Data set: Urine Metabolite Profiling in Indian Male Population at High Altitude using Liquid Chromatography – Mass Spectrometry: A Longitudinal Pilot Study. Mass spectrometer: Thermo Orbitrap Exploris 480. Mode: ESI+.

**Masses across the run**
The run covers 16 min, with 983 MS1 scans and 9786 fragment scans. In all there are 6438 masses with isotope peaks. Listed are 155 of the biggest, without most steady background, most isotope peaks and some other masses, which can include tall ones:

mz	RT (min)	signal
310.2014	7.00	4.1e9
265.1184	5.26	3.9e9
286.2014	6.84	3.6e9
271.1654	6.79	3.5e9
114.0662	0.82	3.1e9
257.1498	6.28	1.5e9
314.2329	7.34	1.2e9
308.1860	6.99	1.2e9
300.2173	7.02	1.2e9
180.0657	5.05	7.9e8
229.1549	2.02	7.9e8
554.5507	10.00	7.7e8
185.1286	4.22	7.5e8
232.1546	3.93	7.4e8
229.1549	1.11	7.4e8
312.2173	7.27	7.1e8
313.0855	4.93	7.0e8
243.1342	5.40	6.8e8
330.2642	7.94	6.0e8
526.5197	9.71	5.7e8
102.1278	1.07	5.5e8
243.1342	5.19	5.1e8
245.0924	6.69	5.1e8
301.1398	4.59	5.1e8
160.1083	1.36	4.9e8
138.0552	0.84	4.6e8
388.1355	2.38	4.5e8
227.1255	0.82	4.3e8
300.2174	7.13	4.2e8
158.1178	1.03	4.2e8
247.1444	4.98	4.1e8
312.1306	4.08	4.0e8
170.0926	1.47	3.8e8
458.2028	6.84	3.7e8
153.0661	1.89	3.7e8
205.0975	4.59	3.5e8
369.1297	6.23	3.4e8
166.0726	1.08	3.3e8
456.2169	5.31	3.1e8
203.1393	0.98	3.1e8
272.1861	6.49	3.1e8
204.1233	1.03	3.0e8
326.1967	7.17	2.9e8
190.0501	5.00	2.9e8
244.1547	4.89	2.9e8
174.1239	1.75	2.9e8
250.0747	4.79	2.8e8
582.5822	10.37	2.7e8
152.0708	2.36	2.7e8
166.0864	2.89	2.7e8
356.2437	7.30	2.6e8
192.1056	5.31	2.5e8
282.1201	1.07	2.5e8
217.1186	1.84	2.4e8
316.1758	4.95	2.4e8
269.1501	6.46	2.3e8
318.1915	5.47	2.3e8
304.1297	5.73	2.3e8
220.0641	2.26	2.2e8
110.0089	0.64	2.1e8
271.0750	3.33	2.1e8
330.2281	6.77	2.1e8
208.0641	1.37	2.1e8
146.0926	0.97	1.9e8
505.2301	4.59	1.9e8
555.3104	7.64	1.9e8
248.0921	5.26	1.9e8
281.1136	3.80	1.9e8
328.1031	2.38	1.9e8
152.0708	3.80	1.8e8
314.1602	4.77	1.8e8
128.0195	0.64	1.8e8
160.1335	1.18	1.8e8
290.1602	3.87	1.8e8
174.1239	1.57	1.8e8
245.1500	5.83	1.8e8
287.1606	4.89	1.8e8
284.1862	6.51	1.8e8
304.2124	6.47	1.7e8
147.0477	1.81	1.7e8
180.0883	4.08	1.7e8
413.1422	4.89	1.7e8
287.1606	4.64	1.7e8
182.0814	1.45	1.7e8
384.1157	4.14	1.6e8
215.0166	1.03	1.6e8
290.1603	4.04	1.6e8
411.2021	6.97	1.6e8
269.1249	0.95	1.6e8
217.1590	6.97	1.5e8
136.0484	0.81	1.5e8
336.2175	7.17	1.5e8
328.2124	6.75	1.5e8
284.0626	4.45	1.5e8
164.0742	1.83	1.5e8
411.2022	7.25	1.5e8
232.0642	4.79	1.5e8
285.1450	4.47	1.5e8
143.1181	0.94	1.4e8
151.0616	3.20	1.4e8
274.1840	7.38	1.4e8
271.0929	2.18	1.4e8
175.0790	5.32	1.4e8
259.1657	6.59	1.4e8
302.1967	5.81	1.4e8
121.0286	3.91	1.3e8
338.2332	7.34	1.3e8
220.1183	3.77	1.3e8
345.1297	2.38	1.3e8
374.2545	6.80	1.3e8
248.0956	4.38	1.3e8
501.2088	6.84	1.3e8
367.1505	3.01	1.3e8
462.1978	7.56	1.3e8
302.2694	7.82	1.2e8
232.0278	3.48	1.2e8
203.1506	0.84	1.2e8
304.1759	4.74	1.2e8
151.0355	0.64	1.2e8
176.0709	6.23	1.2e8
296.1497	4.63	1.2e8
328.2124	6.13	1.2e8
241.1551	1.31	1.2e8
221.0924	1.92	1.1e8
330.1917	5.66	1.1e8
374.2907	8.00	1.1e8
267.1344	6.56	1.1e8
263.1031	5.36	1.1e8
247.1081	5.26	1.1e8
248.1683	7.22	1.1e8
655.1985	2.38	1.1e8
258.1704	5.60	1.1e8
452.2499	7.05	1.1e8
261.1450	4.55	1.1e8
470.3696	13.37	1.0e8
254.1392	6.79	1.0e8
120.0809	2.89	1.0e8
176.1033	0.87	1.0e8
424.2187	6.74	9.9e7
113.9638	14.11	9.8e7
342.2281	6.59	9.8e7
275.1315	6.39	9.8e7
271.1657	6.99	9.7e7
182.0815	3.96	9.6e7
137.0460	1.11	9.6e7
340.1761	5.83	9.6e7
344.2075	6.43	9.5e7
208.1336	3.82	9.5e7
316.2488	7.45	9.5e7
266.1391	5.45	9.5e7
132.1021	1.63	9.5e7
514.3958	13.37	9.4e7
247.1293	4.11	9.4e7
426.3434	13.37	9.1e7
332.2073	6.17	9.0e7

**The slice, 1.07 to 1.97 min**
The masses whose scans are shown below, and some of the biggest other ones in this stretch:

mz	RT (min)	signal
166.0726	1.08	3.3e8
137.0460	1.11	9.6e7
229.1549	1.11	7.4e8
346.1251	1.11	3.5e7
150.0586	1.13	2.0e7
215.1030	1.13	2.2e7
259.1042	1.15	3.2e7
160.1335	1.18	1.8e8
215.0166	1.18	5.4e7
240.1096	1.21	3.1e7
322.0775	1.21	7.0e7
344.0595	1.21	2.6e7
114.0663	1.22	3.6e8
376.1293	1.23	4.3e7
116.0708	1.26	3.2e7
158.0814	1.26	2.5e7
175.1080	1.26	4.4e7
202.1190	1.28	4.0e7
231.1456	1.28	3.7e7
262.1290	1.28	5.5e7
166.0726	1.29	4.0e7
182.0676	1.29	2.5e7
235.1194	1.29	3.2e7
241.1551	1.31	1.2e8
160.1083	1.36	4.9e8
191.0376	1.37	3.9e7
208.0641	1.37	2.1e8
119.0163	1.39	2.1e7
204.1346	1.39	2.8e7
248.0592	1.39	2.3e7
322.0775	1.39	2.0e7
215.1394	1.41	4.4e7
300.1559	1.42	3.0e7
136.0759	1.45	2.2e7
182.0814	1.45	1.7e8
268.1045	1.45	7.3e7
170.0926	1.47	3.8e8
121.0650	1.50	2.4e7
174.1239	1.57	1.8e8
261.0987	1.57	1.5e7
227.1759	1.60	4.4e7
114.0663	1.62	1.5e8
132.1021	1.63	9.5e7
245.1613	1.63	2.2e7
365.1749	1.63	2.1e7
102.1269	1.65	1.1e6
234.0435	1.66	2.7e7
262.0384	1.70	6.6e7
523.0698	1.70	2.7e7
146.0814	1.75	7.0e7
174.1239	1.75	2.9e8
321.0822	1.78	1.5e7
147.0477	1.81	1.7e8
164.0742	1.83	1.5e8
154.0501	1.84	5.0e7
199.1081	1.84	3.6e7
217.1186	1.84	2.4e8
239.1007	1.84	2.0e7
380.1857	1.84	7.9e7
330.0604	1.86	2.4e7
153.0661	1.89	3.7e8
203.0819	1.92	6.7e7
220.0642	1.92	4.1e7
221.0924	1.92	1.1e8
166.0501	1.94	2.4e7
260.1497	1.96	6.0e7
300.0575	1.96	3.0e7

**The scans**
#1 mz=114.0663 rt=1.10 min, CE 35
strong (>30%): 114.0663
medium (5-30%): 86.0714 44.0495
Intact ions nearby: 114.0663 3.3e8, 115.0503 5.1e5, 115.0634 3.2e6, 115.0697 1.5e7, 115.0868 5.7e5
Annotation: [M+H]+ of C4H7N3O, probably Creatinine, CN1CC(=O)NC1=N.
Possible structures for C4H7N3O [M+H]+ (probability): Creatinine, CN1CC(=O)NC1=N, p=85% | not listed, p=15%
Annotated peaks: 44.0495 = C2H6N+ loss of C2H2N2O | 86.0714 = C3H8N3+ loss of CO | 114.0663 = C4H8N3O+ precursor

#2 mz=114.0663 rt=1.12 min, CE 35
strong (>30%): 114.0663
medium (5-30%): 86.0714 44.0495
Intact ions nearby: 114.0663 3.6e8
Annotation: [M+H]+ of C4H7N3O, probably Creatinine, CN1CC(=O)NC1=N.
Possible structures for C4H7N3O [M+H]+ (probability): Creatinine, CN1CC(=O)NC1=N, p=85% | not listed, p=15%
Annotated peaks: 44.0495 = C2H6N+ loss of C2H2N2O | 86.0714 = C3H8N3+ loss of CO | 114.0663 = C4H8N3O+ precursor

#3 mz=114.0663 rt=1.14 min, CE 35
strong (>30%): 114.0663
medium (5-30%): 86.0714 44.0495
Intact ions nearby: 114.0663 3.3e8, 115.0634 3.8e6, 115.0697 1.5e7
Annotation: [M+H]+ of C4H7N3O, probably Creatinine, CN1CC(=O)NC1=N.
Possible structures for C4H7N3O [M+H]+ (probability): Creatinine, CN1CC(=O)NC1=N, p=85% | not listed, p=15%
Annotated peaks: 44.0495 = C2H6N+ loss of C2H2N2O | 86.0714 = C3H8N3+ loss of CO | 114.0663 = C4H8N3O+ precursor

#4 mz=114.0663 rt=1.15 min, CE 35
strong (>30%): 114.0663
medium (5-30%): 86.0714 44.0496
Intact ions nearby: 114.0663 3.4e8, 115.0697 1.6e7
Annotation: [M+H]+ of C4H7N3O, probably Creatinine, CN1CC(=O)NC1=N.
Possible structures for C4H7N3O [M+H]+ (probability): Creatinine, CN1CC(=O)NC1=N, p=85% | not listed, p=15%
Annotated peaks: 44.0496 = C2H6N+ loss of C2H2N2O | 86.0714 = C3H8N3+ loss of CO | 114.0663 = C4H8N3O+ precursor

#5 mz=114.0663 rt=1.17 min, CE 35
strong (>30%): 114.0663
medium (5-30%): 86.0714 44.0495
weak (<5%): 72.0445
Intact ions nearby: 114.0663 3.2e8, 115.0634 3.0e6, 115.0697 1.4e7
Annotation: Likely formula C4H7N3O ([M+H]+, ion C4H8N3O+).
Possible structures for C4H7N3O [M+H]+ (probability): Creatinine, CN1CC(=O)NC1=N, p=36% | not listed, p=64%
Annotated peaks: 44.0495 = C2H6N+ loss of C2H2N2O | 72.0445 = C3H6NO+ loss of CH2N2 | 86.0714 = C3H8N3+ loss of CO | 114.0663 = C4H8N3O+ precursor

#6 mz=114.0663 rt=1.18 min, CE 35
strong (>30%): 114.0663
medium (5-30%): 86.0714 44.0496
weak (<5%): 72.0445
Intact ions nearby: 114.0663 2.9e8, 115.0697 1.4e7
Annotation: Likely formula C4H7N3O ([M+H]+, ion C4H8N3O+).
Possible structures for C4H7N3O [M+H]+ (probability): Creatinine, CN1CC(=O)NC1=N, p=36% | not listed, p=64%
Annotated peaks: 44.0496 = C2H6N+ loss of C2H2N2O | 72.0445 = C3H6NO+ loss of CH2N2 | 86.0714 = C3H8N3+ loss of CO | 114.0663 = C4H8N3O+ precursor

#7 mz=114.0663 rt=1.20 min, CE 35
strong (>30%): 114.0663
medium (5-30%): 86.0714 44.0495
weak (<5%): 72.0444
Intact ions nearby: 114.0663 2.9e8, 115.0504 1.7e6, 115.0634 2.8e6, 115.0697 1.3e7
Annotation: Likely formula C4H7N3O ([M+H]+, ion C4H8N3O+).
Possible structures for C4H7N3O [M+H]+ (probability): Creatinine, CN1CC(=O)NC1=N, p=36% | not listed, p=64%
Annotated peaks: 44.0495 = C2H6N+ loss of C2H2N2O | 72.0444 = C3H6NO+ loss of CH2N2 | 86.0714 = C3H8N3+ loss of CO | 114.0663 = C4H8N3O+ precursor

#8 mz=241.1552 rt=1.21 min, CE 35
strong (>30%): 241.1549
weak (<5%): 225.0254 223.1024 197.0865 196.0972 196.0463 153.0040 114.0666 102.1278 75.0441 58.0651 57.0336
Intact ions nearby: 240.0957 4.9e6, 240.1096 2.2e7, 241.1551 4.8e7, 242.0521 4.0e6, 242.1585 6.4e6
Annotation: The ion is C12H21N2O3+. A better scan would help confirm this.

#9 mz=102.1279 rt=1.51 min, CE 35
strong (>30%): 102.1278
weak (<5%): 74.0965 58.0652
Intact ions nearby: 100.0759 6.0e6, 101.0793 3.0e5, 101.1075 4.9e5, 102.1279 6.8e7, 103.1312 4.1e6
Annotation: Likely formula C6H15N ([M+H]+, ion C6H16N+).
Possible structures for C6H15N [M+H]+ (probability): Triethylamine, CCN(CC)CC, p=45% | not listed, p=55%
Annotated peaks: 58.0652 = C3H8N+ loss of C3H8 | 74.0965 = C4H12N+ loss of C2H4 | 102.1278 = C6H16N+ precursor

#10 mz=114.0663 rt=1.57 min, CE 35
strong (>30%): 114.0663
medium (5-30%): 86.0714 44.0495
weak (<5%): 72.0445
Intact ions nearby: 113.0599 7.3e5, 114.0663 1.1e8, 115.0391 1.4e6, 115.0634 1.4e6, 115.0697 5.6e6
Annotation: Likely formula C4H7N3O ([M+H]+, ion C4H8N3O+).
Possible structures for C4H7N3O [M+H]+ (probability): Creatinine, CN1CC(=O)NC1=N, p=36% | not listed, p=64%
Annotated peaks: 44.0495 = C2H6N+ loss of C2H2N2O | 72.0445 = C3H6NO+ loss of CH2N2 | 86.0714 = C3H8N3+ loss of CO | 114.0663 = C4H8N3O+ precursor

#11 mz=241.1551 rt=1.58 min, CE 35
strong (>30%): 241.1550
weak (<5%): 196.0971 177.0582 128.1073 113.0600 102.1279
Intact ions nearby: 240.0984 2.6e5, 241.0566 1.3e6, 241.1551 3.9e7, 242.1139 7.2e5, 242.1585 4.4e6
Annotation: The ion is C12H21N2O3+. A better scan would help confirm this.
Annotated peaks: 102.1279 = C6H16N+ | 113.0600 = C6H9O2+ | 128.1073 = C7H14NO+ | 196.0971 = C10H14NO3+ loss of C2H7N | 241.1550 = C12H21N2O3+ precursor

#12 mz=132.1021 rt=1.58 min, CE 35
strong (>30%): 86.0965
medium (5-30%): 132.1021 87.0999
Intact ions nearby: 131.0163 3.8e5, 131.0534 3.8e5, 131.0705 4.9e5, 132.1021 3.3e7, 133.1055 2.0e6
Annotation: [M+H]+ of C6H13NO2; a weak lead is Leucine, CC(C)CC(N)C(=O)O or something close to it. Likely class: Carboxylic acids and derivatives.
Annotated peaks: 86.0965 = C5H12N+ loss of CH2O2 | 132.1021 = C6H14NO2+ precursor

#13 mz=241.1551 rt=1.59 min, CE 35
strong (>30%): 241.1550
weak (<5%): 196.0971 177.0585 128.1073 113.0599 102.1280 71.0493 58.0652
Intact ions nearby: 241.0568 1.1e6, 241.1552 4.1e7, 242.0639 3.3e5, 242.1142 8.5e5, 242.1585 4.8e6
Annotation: The ion is C12H21N2O3+. A better scan would help confirm this.
Annotated peaks: 58.0652 = C3H8N+ | 71.0493 = C4H7O+ | 102.1280 = C6H16N+ | 113.0599 = C6H9O2+ | 128.1073 = C7H14NO+ | 196.0971 = C10H14NO3+ loss of C2H7N | 241.1550 = C12H21N2O3+ precursor

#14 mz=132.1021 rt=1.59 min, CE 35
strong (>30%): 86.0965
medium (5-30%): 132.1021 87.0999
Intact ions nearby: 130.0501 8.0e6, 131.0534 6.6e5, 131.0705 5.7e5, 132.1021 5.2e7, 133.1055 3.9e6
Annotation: [M+H]+ of C6H13NO2; a weak lead is Leucine, CC(C)CC(N)C(=O)O or something close to it. Likely class: Carboxylic acids and derivatives.
Annotated peaks: 86.0965 = C5H12N+ loss of CH2O2 | 132.1021 = C6H14NO2+ precursor

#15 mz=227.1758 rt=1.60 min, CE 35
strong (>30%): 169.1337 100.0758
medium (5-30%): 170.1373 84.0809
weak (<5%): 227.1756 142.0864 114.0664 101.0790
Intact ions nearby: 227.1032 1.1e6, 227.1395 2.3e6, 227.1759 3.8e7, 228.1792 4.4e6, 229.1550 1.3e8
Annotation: Likely formula C12H22N2O2 ([M+H]+, ion C12H23N2O2+).
Annotated peaks: 84.0809 = C5H10N+ | 100.0758 = C5H10NO+ | 169.1337 = C9H17N2O+ loss of C3H6O | 227.1756 = C12H23N2O2+ precursor

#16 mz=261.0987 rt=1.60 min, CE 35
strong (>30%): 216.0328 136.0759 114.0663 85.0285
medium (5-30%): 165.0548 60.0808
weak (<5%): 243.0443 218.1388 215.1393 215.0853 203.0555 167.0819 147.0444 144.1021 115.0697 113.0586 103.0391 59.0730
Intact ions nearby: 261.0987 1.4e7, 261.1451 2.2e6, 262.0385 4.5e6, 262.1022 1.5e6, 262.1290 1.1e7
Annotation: Likely formula C12H12N4O3 ([M+H]+, ion C12H13N4O3+). A better scan would help confirm this.
Possible structures for C12H12N4O3 [M+H]+ (probability): CN1C(N)=NC(=O)C1C1(O)C(=O)Nc2ccccc21, p=26% | not listed, p=74%
Annotated peaks: 85.0285 = C4H5O2+ | 114.0663 = C4H8N3O+ | 136.0759 = C8H10NO+ | 165.0548 = C9H9O3+ loss of C3H4N4

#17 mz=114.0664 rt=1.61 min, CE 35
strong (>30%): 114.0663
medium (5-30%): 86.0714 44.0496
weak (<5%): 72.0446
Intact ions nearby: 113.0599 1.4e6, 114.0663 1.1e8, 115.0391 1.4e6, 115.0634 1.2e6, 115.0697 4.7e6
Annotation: Likely formula C4H7N3O ([M+H]+, ion C4H8N3O+).
Possible structures for C4H7N3O [M+H]+ (probability): Creatinine, CN1CC(=O)NC1=N, p=36% | not listed, p=64%
Annotated peaks: 44.0496 = C2H6N+ loss of C2H2N2O | 72.0446 = C3H6NO+ loss of CH2N2 | 86.0714 = C3H8N3+ loss of CO | 114.0663 = C4H8N3O+ precursor

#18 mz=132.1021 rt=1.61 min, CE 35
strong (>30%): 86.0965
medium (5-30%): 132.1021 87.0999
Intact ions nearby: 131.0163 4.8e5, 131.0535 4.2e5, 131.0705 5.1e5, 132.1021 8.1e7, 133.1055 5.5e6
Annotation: [M+H]+ of C6H13NO2; a weak lead is Leucine, CC(C)CC(N)C(=O)O or something close to it. Likely class: Carboxylic acids and derivatives.
Annotated peaks: 86.0965 = C5H12N+ loss of CH2O2 | 132.1021 = C6H14NO2+ precursor

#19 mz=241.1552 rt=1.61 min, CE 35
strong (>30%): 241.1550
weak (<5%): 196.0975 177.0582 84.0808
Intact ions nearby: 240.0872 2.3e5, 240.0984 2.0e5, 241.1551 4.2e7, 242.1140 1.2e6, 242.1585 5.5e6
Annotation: Best ion formula, uncertain: C12H21N2O3+.
Annotated peaks: 84.0808 = C5H10N+ | 196.0975 = C10H14NO3+ loss of C2H7N | 241.1550 = C12H21N2O3+ precursor

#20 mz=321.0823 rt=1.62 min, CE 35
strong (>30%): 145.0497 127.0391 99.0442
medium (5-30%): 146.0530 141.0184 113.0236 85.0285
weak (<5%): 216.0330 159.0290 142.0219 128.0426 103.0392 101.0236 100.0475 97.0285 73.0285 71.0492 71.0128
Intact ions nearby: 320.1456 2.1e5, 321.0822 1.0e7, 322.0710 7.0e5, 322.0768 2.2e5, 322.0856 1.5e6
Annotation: Ion C12H17O10+; neutral C12H16O10, RDBE 5; structure open.
Annotated peaks: 85.0285 = C4H5O2+ | 99.0442 = C5H7O2+ | 113.0236 = C5H5O3+ | 127.0391 = C6H7O3+ | 141.0184 = C6H5O4+ | 145.0497 = C6H9O4+

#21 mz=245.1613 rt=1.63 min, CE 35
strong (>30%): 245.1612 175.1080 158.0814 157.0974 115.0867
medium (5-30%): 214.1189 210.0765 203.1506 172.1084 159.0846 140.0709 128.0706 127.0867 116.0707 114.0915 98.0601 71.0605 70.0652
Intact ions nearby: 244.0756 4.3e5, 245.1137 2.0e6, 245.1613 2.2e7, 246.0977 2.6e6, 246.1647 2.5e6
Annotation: Likely formula C10H20N4O3 ([M+H]+, ion C10H21N4O3+). Likely class: Carboxylic acids and derivatives.
Possible structures for C10H20N4O3 [M+H]+ (probability): CN=C(NC)NCCCC(NC(C)=O)C(=O)O (in silico), p=23% | not listed, p=77%
Annotated peaks: 70.0652 = C4H8N+ | 71.0605 = C3H7N2+ | 98.0601 = C5H8NO+ | 114.0915 = C6H12NO+ | 115.0867 = C5H11N2O+ | 116.0707 = C5H10NO2+ | 127.0867 = C6H11N2O+ | 128.0706 = C6H10NO2+ | 140.0709 = C7H10NO2+ | 157.0974 = C7H13N2O2+ loss of C3H8N2O | 158.0814 = C7H12NO3+ loss of C3H9N3 | 172.1084 = C7H14N3O2+ loss of C3H7NO | 175.1080 = C7H15N2O3+ loss of C3H6N2 | 203.1506 = C8H19N4O2+ loss of C2H2O | 214.1189 = C9H16N3O3+ loss of CH5N | 245.1612 = C10H21N4O3+ precursor

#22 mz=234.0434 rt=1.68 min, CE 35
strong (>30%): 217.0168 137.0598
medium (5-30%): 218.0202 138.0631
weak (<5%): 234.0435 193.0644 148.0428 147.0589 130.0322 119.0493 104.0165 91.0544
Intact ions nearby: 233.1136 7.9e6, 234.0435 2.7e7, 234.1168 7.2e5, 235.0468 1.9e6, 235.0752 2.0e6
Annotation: The ion is C8H12NO5S+. Likely class: Organic sulfuric acids and derivatives.
Annotated peaks: 137.0598 = C8H9O2+ loss of H3NO3S | 217.0168 = C8H9O5S+ loss of NH3 | 234.0435 = C8H12NO5S+ precursor

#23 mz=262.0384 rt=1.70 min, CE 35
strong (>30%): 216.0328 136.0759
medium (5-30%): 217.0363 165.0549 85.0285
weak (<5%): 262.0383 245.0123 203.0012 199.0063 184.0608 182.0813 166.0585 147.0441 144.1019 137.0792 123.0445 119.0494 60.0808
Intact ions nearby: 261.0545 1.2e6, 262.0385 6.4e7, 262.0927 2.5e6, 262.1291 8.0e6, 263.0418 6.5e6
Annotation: The ion is C9H12NO6S+. Likely class: Carboxylic acids and derivatives.
Annotated peaks: 85.0285 = C4H5O2+ | 136.0759 = C8H10NO+ | 165.0549 = C9H9O3+ loss of H3NO3S | 203.0012 = C7H7O5S+ loss of C2H5NO | 216.0328 = C8H10NO4S+ loss of CH2O2 | 262.0383 = C9H12NO6S+ precursor

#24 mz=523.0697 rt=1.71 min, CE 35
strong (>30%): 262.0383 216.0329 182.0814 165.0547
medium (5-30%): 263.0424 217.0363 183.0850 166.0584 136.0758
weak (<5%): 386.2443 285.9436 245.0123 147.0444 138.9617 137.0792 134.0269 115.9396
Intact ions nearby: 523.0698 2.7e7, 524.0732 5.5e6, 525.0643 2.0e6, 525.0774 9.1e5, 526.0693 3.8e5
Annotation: The ion is C18H23N2O12S2+.
Annotated peaks: 136.0758 = C8H10NO+ | 165.0547 = C9H9O3+ | 182.0814 = C9H12NO3+ | 216.0329 = C8H10NO4S+ | 262.0383 = C9H12NO6S+

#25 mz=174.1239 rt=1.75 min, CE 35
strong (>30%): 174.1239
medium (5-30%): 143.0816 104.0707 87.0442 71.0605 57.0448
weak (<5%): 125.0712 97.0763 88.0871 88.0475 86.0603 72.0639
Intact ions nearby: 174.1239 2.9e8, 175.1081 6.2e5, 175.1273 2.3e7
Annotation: Likely formula C7H15N3O2 ([M+H]+, ion C7H16N3O2+). Likely class: Carboxylic acids and derivatives.
Possible structures for C7H15N3O2 [M+H]+ (probability): CN=C(NC)NCCCC(=O)O (in silico), p=21% | not listed, p=79%
Annotated peaks: 57.0448 = C2H5N2+ | 71.0605 = C3H7N2+ | 86.0603 = C4H8NO+ loss of C3H8N2O | 87.0442 = C4H7O2+ loss of C3H9N3 | 88.0871 = C3H10N3+ loss of C4H6O2 | 97.0763 = C5H9N2+ loss of C2H7NO2 | 104.0707 = C4H10NO2+ loss of C3H6N2 | 125.0712 = C6H9N2O+ | 143.0816 = C6H11N2O2+ loss of CH5N | 174.1239 = C7H16N3O2+ precursor

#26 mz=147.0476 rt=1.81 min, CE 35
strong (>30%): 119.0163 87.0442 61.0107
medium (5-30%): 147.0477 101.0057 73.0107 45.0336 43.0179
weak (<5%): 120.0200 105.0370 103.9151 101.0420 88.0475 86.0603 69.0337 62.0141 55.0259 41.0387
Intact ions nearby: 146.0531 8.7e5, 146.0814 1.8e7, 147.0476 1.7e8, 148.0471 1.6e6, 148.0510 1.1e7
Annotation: Best ion formula, uncertain: C6H11O2S+.
Annotated peaks: 41.0387 = C3H5+ | 43.0179 = C2H3O+ | 45.0336 = C2H5O+ | 61.0107 = C2H5S+ loss of C4H6O2 | 73.0107 = C3H5S+ loss of C3H6O2 | 87.0442 = C4H7O2+ loss of C2H4S | 101.0057 = C4H5OS+ loss of C2H6O | 119.0163 = C4H7O2S+ loss of C2H4 | 147.0477 = C6H11O2S+ precursor

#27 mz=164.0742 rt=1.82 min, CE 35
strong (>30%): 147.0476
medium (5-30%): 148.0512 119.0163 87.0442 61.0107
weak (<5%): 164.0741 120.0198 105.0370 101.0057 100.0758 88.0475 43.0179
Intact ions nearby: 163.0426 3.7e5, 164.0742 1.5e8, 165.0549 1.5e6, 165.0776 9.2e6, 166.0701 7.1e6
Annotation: The ion is C6H14NO2S+.
Annotated peaks: 61.0107 = C2H5S+ | 87.0442 = C4H7O2+ loss of C2H7NS | 119.0163 = C4H7O2S+ loss of C2H7N | 147.0476 = C6H11O2S+ loss of NH3 | 164.0741 = C6H14NO2S+ precursor

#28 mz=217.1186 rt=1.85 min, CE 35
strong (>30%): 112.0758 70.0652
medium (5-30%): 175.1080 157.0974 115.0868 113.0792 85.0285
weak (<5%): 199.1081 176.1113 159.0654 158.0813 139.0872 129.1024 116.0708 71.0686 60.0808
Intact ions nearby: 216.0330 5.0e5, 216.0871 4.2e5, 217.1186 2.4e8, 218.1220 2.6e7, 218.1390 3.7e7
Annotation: [M+H]+ of 2,5-Bis(acetylamino)pentanoic acid (C9H16N2O4); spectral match. C(CCC(NC(C)=O)C(=O)O)NC(C)=O.
Annotated peaks: 60.0808 = C3H10N+ | 70.0652 = C4H8N+ | 85.0285 = C4H5O2+ | 112.0758 = C6H10NO+ | 115.0868 = C5H11N2O+ | 116.0708 = C5H10NO2+ | 129.1024 = C6H13N2O+ loss of C3H4O3 | 139.0872 = C7H11N2O+ loss of C2H6O3 | 157.0974 = C7H13N2O2+ loss of C2H4O2 | 158.0813 = C7H12NO3+ loss of C2H5NO | 159.0654 = C7H11O4+ loss of C2H6N2 | 175.1080 = C7H15N2O3+ loss of C2H2O | 199.1081 = C9H15N2O3+ loss of H2O

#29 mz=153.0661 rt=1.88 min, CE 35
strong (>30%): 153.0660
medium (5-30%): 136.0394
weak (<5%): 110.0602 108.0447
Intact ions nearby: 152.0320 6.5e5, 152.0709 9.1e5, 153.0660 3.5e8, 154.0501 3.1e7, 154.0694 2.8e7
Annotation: Likely formula C7H8N2O2 ([M+H]+, ion C7H9N2O2+).
Possible structures for C7H8N2O2 [M+H]+ (probability): N1-Methyl-4-pyridone-3-carboxamide, Cn1ccc(=O)c(C(N)=O)c1, p=18% | N1-Methyl-2-pyridone-5-carboxamide, Cn1cc(C(N)=O)ccc1=O, p=4% | not listed, p=78%
Annotated peaks: 108.0447 = C6H6NO+ loss of CH3NO | 110.0602 = C6H8NO+ loss of HNCO | 136.0394 = C7H6NO2+ loss of NH3 | 153.0660 = C7H9N2O2+ precursor

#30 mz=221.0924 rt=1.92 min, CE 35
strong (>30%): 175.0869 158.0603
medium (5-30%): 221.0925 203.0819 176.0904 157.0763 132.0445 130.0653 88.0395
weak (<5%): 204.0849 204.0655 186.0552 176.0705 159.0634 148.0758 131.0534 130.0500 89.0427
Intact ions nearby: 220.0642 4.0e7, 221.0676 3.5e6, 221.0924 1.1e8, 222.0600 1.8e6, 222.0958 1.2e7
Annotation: Likely formula C11H12N2O3 ([M+H]+, ion C11H13N2O3+).
Possible structures for C11H12N2O3 [M+H]+ (probability): Oxindolylalanine, NC(CC1C(=O)Nc2ccccc21)C(=O)O, p=37% | O=C(O)C1CC2c3ccccc3NOC2N1, p=4% | 2-(3-amino-2-oxo-3,4-dihydro-1H-quinolin-4-yl)acetic acid, NC1C(=O)Nc2ccccc2C1CC(=O)O, p=4% | O=C(O)C1CC2(O)c3ccccc3NC2N1, p=3% | not listed, p=52%
Annotated peaks: 88.0395 = C3H6NO2+ | 130.0500 = C5H8NO3+ loss of C6H5N | 130.0653 = C9H8N+ loss of C2H5NO3 | 132.0445 = C8H6NO+ loss of C3H7NO2 | 157.0763 = C10H9N2+ loss of CH2O2 + H2O | 158.0603 = C10H8NO+ loss of CH5NO2 | 175.0869 = C10H11N2O+ loss of CH2O2 | 203.0819 = C11H11N2O2+ loss of H2O | 221.0925 = C11H13N2O3+ precursor

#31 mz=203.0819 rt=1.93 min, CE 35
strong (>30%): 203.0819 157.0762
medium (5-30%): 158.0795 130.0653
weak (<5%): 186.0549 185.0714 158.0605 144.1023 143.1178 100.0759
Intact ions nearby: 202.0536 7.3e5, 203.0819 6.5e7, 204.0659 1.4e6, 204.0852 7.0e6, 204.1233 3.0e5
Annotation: Comes out with scan 30, and together they fit one molecule, C11H12N2O3, as [M+H]+ there and [M+H-H2O]+ here. The ion is then C11H11N2O2+.
Annotated peaks: 130.0653 = C9H8N+ loss of C2H3NO2 | 157.0762 = C10H9N2+ loss of CH2O2 | 158.0605 = C10H8NO+ loss of CH3NO | 185.0714 = C11H9N2O+ loss of H2O | 203.0819 = C11H11N2O2+ precursor

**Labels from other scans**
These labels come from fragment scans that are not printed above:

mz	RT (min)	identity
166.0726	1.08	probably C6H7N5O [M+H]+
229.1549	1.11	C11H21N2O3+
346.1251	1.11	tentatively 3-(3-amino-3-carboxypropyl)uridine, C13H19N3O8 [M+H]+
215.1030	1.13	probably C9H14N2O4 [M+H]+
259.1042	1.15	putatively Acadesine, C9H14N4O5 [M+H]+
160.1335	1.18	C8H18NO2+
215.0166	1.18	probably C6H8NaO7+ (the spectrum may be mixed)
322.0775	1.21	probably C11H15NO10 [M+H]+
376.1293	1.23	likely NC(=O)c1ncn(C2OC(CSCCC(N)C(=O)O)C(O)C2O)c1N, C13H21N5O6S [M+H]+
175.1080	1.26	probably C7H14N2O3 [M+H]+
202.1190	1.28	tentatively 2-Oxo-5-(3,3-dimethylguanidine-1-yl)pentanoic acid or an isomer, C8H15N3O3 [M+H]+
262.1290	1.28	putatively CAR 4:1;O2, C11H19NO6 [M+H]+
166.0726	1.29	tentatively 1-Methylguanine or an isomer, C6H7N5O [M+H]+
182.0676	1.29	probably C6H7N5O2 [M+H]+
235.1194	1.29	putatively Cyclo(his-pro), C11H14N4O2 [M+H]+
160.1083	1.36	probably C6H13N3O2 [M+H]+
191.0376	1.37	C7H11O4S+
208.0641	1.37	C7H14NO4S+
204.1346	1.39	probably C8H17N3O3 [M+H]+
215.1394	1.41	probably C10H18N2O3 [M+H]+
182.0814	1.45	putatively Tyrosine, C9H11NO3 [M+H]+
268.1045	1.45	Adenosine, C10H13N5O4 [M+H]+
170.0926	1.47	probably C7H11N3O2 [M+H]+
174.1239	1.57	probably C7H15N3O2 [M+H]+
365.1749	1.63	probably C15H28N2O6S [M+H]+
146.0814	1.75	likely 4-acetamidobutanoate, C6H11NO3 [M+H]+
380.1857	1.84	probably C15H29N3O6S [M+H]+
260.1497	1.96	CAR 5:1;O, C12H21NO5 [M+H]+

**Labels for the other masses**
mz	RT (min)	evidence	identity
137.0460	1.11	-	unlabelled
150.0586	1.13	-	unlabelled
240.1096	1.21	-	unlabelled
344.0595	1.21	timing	probably [M+Na]+ of the molecule that gives 322.0775 (C11H15NO10)
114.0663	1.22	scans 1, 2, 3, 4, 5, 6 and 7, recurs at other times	likely Creatinine, C4H7N3O [M+H]+ (perhaps background, or a peak's tail)
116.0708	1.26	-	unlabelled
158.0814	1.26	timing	probably [M+H-NH3]+ of the molecule that gives 175.1080 (C7H14N2O3)
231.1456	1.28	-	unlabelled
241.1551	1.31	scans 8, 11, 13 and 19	probably C12H21N2O3+
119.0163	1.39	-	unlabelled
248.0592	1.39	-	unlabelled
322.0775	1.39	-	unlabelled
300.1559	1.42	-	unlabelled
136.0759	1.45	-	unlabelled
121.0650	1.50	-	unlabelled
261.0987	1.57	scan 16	probably C12H12N4O3 [M+H]+
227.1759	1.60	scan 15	probably C12H22N2O2 [M+H]+
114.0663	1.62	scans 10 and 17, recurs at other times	probably C4H7N3O [M+H]+ (perhaps background, or a peak's tail)
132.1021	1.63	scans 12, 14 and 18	tentatively Leucine or an isomer, C6H13NO2 [M+H]+
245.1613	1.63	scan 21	probably C10H20N4O3 [M+H]+
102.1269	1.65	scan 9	probably C6H15N [M+H]+
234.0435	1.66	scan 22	C8H12NO5S+
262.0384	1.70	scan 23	C9H12NO6S+
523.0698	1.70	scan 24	C18H23N2O12S2+
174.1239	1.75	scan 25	probably C7H15N3O2 [M+H]+
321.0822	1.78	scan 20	C12H17O10+
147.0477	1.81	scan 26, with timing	C6H11O2S+, probably an in-source fragment of the molecule that gives 164.0742 (C6H14NO2S+)
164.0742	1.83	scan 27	C6H14NO2S+
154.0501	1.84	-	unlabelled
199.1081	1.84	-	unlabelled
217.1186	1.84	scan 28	putatively 2,5-Bis(acetylamino)pentanoic acid, C9H16N2O4 [M+H]+
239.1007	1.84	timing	probably [M+Na]+ of the molecule that gives 217.1186 (putatively 2,5-Bis(acetylamino)pentanoic acid)
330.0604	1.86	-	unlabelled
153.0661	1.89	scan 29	probably C7H8N2O2 [M+H]+
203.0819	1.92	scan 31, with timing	probably [M+H-H2O]+ of the molecule that gives 221.0924 (C11H12N2O3)
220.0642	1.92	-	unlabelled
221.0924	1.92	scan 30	probably C11H12N2O3 [M+H]+
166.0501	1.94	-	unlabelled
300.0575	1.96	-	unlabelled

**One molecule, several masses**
- At 1.21 min, 2 masses probably come from one molecule, C11H15NO10: 322.0775 [M+H]+ and 344.0595 [M+Na]+.
- At 1.26 min, 2 masses probably come from one molecule, C7H14N2O3: 175.1080 [M+H]+ and 158.0814 [M+H-NH3]+.
- At 1.84 min, 2 masses probably come from one molecule, putatively 2,5-Bis(acetylamino)pentanoic acid (C9H16N2O4): 217.1186 [M+H]+ and 239.1007 [M+Na]+.
- At 1.92 min, 2 masses probably come from one molecule, C11H12N2O3: 221.0924 [M+H]+ and 203.0819 [M+H-H2O]+.